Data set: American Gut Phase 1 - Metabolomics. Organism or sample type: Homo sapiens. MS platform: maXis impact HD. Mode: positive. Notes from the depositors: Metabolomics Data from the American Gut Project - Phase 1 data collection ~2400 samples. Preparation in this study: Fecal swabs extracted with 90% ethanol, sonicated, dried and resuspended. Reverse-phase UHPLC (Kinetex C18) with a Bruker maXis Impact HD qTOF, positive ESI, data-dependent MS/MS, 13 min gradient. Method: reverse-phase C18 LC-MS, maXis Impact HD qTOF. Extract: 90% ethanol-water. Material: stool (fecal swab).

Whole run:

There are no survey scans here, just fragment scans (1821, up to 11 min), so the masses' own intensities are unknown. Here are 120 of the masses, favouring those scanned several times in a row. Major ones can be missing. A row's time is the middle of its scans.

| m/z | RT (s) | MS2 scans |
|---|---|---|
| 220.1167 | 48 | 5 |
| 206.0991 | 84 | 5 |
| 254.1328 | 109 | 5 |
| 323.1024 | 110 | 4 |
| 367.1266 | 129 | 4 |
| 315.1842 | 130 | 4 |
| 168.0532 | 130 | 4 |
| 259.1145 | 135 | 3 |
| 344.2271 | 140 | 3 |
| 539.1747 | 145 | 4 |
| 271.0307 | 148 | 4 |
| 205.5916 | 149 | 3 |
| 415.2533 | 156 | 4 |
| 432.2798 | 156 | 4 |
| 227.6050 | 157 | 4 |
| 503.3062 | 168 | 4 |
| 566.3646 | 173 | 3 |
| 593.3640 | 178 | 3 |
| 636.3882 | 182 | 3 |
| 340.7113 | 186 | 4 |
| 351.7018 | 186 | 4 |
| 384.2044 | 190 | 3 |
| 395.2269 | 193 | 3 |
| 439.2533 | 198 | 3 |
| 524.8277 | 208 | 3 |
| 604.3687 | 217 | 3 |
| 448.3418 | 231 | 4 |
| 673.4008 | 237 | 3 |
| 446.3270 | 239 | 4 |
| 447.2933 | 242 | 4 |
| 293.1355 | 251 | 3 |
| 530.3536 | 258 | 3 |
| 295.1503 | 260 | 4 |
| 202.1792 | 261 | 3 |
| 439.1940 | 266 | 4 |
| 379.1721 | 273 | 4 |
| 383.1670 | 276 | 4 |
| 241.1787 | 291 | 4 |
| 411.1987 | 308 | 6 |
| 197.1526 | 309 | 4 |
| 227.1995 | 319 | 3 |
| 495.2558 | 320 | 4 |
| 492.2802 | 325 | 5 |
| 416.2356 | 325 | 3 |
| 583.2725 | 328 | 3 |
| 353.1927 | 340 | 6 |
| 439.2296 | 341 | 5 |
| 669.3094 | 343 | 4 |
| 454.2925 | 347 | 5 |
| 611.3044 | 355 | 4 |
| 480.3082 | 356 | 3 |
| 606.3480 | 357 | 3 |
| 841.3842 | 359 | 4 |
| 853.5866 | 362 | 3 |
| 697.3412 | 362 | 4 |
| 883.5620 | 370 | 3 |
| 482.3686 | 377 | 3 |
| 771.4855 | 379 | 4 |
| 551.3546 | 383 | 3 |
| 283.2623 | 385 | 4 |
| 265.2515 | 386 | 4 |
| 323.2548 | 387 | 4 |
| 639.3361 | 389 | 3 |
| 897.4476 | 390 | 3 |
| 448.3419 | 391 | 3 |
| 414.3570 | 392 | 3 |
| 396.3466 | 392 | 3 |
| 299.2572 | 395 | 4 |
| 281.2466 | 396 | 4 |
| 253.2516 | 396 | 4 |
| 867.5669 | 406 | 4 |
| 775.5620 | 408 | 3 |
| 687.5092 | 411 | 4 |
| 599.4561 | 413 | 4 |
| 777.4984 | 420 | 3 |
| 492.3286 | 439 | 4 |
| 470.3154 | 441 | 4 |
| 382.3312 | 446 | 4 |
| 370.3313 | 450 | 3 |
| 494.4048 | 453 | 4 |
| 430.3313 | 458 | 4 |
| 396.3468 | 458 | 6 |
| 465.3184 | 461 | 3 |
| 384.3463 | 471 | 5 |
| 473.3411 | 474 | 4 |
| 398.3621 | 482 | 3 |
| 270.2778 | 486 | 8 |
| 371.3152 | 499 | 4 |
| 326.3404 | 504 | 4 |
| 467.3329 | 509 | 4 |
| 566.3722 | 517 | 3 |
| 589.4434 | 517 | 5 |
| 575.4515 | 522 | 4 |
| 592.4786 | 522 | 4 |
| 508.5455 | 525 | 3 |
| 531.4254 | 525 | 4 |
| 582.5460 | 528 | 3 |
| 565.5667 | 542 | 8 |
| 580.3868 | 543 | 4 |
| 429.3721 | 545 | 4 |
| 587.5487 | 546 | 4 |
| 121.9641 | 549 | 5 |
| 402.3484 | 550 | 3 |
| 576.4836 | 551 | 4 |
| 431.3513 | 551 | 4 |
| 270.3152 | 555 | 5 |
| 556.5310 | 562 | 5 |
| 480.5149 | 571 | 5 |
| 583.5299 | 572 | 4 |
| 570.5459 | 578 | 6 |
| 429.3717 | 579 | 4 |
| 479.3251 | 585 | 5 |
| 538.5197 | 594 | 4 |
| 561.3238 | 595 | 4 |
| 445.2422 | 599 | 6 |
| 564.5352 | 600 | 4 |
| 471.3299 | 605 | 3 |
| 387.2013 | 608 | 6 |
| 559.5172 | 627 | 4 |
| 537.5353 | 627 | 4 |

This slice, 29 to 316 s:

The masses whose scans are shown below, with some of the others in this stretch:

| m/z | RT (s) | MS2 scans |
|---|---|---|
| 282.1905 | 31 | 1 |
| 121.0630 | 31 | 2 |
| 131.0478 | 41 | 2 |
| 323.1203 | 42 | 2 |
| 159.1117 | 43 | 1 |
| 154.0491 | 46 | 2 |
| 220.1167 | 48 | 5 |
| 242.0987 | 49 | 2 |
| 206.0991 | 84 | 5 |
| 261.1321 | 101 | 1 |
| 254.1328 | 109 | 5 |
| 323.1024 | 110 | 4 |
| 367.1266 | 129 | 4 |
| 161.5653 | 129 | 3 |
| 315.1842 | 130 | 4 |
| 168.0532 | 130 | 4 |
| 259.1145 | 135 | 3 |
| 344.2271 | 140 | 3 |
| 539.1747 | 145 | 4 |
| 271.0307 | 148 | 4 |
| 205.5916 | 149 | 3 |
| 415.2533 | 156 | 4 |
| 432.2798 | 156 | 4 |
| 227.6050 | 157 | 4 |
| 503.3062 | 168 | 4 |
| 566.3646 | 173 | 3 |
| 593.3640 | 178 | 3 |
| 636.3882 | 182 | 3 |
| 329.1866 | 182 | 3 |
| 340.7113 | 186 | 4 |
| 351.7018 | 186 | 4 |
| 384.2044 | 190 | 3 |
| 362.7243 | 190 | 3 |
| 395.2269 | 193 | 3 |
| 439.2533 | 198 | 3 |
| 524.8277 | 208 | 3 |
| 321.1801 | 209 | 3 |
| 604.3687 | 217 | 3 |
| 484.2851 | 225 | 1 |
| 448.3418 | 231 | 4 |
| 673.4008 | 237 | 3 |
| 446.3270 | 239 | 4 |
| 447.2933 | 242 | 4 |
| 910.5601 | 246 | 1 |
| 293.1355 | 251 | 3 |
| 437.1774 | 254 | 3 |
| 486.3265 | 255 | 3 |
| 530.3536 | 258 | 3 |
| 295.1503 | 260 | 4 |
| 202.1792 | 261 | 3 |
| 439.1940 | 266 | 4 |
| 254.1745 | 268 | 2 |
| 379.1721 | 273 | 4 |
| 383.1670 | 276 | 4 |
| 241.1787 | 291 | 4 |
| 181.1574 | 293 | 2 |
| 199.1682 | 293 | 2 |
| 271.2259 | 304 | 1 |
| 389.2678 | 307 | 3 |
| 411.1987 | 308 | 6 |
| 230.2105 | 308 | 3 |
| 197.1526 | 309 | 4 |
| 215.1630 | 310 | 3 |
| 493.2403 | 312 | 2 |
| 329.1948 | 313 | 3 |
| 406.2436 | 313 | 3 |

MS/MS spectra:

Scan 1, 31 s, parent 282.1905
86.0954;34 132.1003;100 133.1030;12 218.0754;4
Ion formula probably C12H28NO6+. A better scan would help confirm this.

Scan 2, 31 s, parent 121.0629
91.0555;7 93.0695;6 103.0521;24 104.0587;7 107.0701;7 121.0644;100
Composition C8H9O+; not identified further.

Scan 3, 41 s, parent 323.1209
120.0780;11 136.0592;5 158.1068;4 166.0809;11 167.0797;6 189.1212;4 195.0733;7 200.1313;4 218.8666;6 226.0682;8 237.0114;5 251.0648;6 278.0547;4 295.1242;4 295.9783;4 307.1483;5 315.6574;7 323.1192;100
Ion formula probably C13H20N2NaO6+. This ion alone may not settle the call.

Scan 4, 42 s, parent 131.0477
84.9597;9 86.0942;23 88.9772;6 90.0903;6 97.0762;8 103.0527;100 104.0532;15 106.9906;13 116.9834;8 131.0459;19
Neutral losses: CO to 103.0527.

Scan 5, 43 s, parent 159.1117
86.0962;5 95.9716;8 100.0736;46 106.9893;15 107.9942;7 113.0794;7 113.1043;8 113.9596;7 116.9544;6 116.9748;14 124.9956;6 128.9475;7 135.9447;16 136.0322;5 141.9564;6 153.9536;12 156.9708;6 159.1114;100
Ion formula probably C7H15N2O2+. A better scan would help confirm this.

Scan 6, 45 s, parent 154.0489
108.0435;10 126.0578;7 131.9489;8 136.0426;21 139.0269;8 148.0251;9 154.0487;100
Ion formula probably C7H8NO3+.

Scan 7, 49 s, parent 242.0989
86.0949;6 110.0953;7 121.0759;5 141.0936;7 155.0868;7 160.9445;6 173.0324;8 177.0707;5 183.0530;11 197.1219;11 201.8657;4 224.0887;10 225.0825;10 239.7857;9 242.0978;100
Ion formula probably C9H17NNaO5+. This ion alone may not settle the call.

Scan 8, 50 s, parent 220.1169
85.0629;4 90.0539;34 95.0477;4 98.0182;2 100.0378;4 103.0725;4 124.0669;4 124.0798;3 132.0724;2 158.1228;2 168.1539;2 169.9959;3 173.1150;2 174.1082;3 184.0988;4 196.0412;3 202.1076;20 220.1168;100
[M+H]+ of C9H17NO5; best candidate, uncertain: pantothenic acid, CC(C)(CO)C(O)C(=O)NCCC(=O)O. Confidence 0.58.
Peak formulas, by exact mass: m/z 220.1168 precursor | m/z 202.1076 C9H16NO4+ (loss of H2O) | m/z 90.0539 C3H8NO2+ (loss of C6H10O3)
Chance of each structure for C9H17NO5 [M+H]+: pantothenic acid, CC(C)(CO)C(O)C(=O)NCCC(=O)O (0.58) | not listed (0.42)

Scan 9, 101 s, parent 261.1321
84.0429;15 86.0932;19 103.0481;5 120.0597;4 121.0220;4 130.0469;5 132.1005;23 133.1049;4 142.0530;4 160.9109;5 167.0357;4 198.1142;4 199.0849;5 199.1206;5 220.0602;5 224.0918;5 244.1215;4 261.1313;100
Ion formula probably C10H22NaO6+. This ion alone may not settle the call.

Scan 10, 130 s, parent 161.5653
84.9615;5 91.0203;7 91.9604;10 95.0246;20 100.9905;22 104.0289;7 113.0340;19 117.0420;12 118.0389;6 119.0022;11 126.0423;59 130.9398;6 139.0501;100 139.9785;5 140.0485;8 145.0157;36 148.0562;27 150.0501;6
Unassigned.

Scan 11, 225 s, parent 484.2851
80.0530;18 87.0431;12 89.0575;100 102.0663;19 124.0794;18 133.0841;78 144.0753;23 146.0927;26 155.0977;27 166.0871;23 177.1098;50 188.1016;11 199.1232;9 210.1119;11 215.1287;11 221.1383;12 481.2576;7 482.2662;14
Likely [N-]=[N+]=NCCOCCOCCOCCOCCOCCOCCOCCOCCOCCO (C20H41N3O10, [M+H]+). Confidence 0.74.
Peak formulas, by exact mass: m/z 221.1383 C10H21O5+ | m/z 215.1287 C11H19O4+ | m/z 210.1119 C11H16NO3+ | m/z 199.1232 C13H15N2+ | m/z 188.1016 C7H14N3O3+ | m/z 146.0927 C5H12N3O2+ | m/z 102.0663 C3H8N3O+ | m/z 87.0431 C4H7O2+
Chance of each structure for C20H41N3O10 [M+H]+: [N-]=[N+]=NCCOCCOCCOCCOCCOCCOCCOCCOCCOCCO (0.74) | not listed (0.26)

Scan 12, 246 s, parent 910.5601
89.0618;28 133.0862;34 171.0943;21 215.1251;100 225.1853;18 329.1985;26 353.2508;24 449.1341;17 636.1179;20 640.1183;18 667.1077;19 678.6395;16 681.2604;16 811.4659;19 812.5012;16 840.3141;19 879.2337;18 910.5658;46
Small ions: 133.0862 C6H13O3+. Often a marker: 133.0862 (polyethylene glycol unit); isomers are possible.

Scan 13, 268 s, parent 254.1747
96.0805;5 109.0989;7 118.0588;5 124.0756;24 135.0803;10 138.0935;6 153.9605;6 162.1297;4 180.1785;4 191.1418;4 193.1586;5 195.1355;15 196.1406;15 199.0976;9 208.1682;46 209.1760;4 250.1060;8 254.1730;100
Ion C14H24NO3+, likely [M+H]+ of C14H23NO3; structure open. Confidence 0.84.
Peak formulas, by exact mass: m/z 254.1730 precursor | m/z 208.1682 C13H22NO+ (loss of CH2O2) | m/z 193.1586 C13H21O+ (loss of CH3NO2) | m/z 191.1418 C13H19O+ (loss of CH5NO2) | m/z 135.0803 C9H11O+ (loss of C5H13NO2) | m/z 124.0756 C7H10NO+ (loss of C7H14O2) | m/z 96.0805 C6H10N+ (loss of C8H14O3)

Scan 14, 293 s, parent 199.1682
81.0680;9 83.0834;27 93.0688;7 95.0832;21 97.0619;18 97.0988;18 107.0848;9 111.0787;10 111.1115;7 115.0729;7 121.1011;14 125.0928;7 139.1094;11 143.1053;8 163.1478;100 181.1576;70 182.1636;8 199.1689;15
Composition C12H23O2+; not identified further. Confidence 0.98. Likely class: Lactones. A better scan would help confirm this.
Peak formulas, by exact mass: m/z 199.1689 precursor | m/z 181.1576 C12H21O+ (loss of H2O) | m/z 163.1478 C12H19+ (loss of 2 H2O) | m/z 121.1011 C9H13+ | m/z 107.0848 C8H11+ | m/z 93.0688 C7H9+

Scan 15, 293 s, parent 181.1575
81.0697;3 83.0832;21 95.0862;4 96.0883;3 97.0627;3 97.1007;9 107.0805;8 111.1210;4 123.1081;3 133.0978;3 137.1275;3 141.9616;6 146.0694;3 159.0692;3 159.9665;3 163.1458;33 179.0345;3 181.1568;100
Neutral losses: H2O to 163.1458. Small ions: 97.1007 C7H13+, 95.0862 C7H11+, 81.0697 C6H9+.

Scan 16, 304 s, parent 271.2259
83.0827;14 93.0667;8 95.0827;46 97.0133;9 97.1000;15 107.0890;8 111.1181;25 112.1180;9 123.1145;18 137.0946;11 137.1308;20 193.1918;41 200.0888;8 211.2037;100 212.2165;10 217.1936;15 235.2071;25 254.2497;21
Neutral losses: 3 H2O to 217.1936, C2H4O2 to 211.2037.

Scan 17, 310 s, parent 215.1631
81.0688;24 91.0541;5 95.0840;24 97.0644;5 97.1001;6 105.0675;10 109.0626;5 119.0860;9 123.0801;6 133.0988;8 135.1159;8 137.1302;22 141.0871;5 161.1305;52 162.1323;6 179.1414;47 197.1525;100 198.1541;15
Composition C12H23O3+; not identified further. A better scan would help confirm this.

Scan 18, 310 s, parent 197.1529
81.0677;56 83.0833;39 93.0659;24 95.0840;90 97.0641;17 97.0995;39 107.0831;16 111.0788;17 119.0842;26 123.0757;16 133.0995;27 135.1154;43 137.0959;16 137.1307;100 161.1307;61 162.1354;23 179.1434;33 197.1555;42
Composition C12H21O2+; not identified further. A better scan would help confirm this. Some main peaks are unassigned, so the spectrum may be mixed.

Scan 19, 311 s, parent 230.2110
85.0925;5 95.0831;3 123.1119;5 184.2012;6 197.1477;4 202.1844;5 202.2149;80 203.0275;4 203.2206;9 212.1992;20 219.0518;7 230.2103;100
Ion C13H28NO2+, likely [M+H]+ of C13H27NO2; structure open. A better scan would help confirm this. Confidence 0.87.
Peak formulas, by exact mass: m/z 230.2103 precursor | m/z 212.1992 C13H26NO+ (loss of H2O) | m/z 202.2149 C12H28NO+ (loss of CO)

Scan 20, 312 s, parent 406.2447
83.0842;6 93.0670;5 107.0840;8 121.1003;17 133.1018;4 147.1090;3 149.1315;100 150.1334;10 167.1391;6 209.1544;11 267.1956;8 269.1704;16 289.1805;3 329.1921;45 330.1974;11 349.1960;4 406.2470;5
Ion formula probably C19H36NO8+. A better scan would help confirm this. Confidence 0.83.
Peak formulas, by exact mass: m/z 406.2470 precursor | m/z 267.1956 C16H27O3+ (loss of C3H9NO5) | m/z 209.1544 C13H21O2+ (loss of C6H15NO6) | m/z 149.1315 C11H17+ | m/z 121.1003 C9H13+

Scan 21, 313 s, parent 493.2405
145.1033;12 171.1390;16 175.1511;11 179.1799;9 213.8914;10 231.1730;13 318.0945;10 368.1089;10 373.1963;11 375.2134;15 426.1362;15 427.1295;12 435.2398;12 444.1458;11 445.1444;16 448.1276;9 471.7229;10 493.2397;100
Ion formula probably C24H38NaO9+. A better scan would help confirm this.

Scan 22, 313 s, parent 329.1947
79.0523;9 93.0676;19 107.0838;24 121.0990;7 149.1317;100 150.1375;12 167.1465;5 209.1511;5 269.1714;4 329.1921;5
Composition C17H29O6+; not identified further. A better scan would help confirm this. Confidence 0.91.
Peak formulas, by exact mass: m/z 329.1921 precursor | m/z 149.1317 C11H17+ (loss of C6H12O6)

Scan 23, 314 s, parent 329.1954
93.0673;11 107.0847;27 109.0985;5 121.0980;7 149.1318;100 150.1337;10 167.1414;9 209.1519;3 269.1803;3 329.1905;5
Composition C17H29O6+; not identified further. A better scan would help confirm this. Confidence 0.91.
Peak formulas, by exact mass: m/z 149.1318 C11H17+ (loss of C6H12O6) | m/z 107.0847 C8H11+

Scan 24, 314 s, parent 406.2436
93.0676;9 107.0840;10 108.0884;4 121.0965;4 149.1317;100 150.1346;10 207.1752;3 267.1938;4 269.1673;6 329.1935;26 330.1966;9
Ion formula probably C19H36NO8+. A better scan would help confirm this. Confidence 0.83.
Peak formulas, by exact mass: m/z 329.1935 C17H29O6+ (loss of C2H7NO2) | m/z 267.1938 C16H27O3+ (loss of C3H9NO5) | m/z 149.1317 C11H17+

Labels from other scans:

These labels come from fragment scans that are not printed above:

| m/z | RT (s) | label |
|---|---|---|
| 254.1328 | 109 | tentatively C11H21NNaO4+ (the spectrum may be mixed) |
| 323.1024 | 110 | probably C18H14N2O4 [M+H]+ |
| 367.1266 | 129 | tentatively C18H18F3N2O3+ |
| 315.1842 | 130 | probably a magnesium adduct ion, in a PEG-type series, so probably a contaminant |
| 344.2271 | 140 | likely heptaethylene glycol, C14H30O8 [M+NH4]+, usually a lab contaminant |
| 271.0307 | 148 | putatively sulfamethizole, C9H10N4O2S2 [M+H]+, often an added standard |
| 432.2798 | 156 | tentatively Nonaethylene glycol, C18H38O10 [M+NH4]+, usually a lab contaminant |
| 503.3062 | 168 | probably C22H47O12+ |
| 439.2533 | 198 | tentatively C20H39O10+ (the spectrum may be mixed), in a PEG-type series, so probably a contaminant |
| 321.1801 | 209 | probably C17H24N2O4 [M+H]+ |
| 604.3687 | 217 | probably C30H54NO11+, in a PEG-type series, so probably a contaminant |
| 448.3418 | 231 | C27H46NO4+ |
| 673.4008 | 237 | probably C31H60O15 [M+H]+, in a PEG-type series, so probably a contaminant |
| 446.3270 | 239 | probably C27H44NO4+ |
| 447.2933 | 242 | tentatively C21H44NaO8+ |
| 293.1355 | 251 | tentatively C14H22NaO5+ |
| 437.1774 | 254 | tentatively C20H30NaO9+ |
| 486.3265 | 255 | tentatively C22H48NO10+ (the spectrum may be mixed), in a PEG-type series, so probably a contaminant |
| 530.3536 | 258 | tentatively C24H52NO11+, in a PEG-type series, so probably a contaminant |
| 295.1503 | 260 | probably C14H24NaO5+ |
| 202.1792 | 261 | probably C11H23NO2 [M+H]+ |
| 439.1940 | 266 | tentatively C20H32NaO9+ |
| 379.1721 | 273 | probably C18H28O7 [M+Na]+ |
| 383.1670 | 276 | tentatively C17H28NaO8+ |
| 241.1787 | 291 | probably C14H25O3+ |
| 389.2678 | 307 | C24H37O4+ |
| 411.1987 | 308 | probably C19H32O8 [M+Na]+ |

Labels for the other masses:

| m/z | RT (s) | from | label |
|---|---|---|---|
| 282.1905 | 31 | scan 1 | tentatively C12H28NO6+ |
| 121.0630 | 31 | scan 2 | probably C8H9O+ |
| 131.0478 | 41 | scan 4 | unknown |
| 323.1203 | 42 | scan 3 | tentatively C13H20N2NaO6+ |
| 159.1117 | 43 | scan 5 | tentatively C7H15N2O2+ |
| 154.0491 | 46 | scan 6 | tentatively C7H8NO3+ |
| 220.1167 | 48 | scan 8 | tentatively pantothenic acid, C9H17NO5 [M+H]+ |
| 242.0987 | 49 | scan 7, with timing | probably [M+Na]+ of the molecule that gives 220.1167 (tentatively pantothenic acid) |
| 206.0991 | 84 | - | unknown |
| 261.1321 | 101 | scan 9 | tentatively C10H22NaO6+ |
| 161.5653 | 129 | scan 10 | unknown |
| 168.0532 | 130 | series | likely an ethoxylated polymer, in a series with steps of C2H4O |
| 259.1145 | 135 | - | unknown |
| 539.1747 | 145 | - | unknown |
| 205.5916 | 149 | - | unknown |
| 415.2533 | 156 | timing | probably [M+H]+ of the molecule that gives 432.2798 (tentatively Nonaethylene glycol), usually a lab contaminant |
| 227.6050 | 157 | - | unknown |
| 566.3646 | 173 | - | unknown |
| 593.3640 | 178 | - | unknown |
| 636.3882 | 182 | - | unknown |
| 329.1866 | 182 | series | likely an ethoxylated polymer, in a series with steps of C2H4O |
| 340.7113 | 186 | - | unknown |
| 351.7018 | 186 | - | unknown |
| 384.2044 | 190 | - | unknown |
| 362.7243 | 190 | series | likely an ethoxylated polymer, in a series with steps of C2H4O |
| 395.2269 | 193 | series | likely an ethoxylated polymer, in a series with steps of C2H4O |
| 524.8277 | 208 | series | likely an ethoxylated polymer, in a series with steps of C2H4O |
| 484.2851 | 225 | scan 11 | likely [N-]=[N+]=NCCOCCOCCOCCOCCOCCOCCOCCOCCOCCO, C20H41N3O10 [M+H]+, usually a lab contaminant |
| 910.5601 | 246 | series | likely an ethoxylated polymer, in a series with steps of C2H4O |
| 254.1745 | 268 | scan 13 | probably C14H23NO3 [M+H]+ |
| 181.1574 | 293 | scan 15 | unknown |
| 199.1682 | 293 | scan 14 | probably C12H23O2+ |
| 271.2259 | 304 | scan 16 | unknown |
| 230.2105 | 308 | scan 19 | probably C13H27NO2 [M+H]+ |
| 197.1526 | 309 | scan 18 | probably C12H21O2+ (the spectrum may be mixed) |
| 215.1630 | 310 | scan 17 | probably C12H23O3+ |
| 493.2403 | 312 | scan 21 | tentatively C24H38NaO9+ |
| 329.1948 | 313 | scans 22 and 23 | probably C17H29O6+ |
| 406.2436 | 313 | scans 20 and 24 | tentatively C19H36NO8+ |

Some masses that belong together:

- At 48 s, 2 masses probably come from one molecule, tentatively pantothenic acid (C9H17NO5): 220.1167 [M+H]+ and 242.0987 [M+Na]+.
- At 156 s, 2 masses probably come from one molecule, tentatively Nonaethylene glycol (C18H38O10), usually a lab contaminant: 432.2798 [M+NH4]+ and 415.2533 [M+H]+.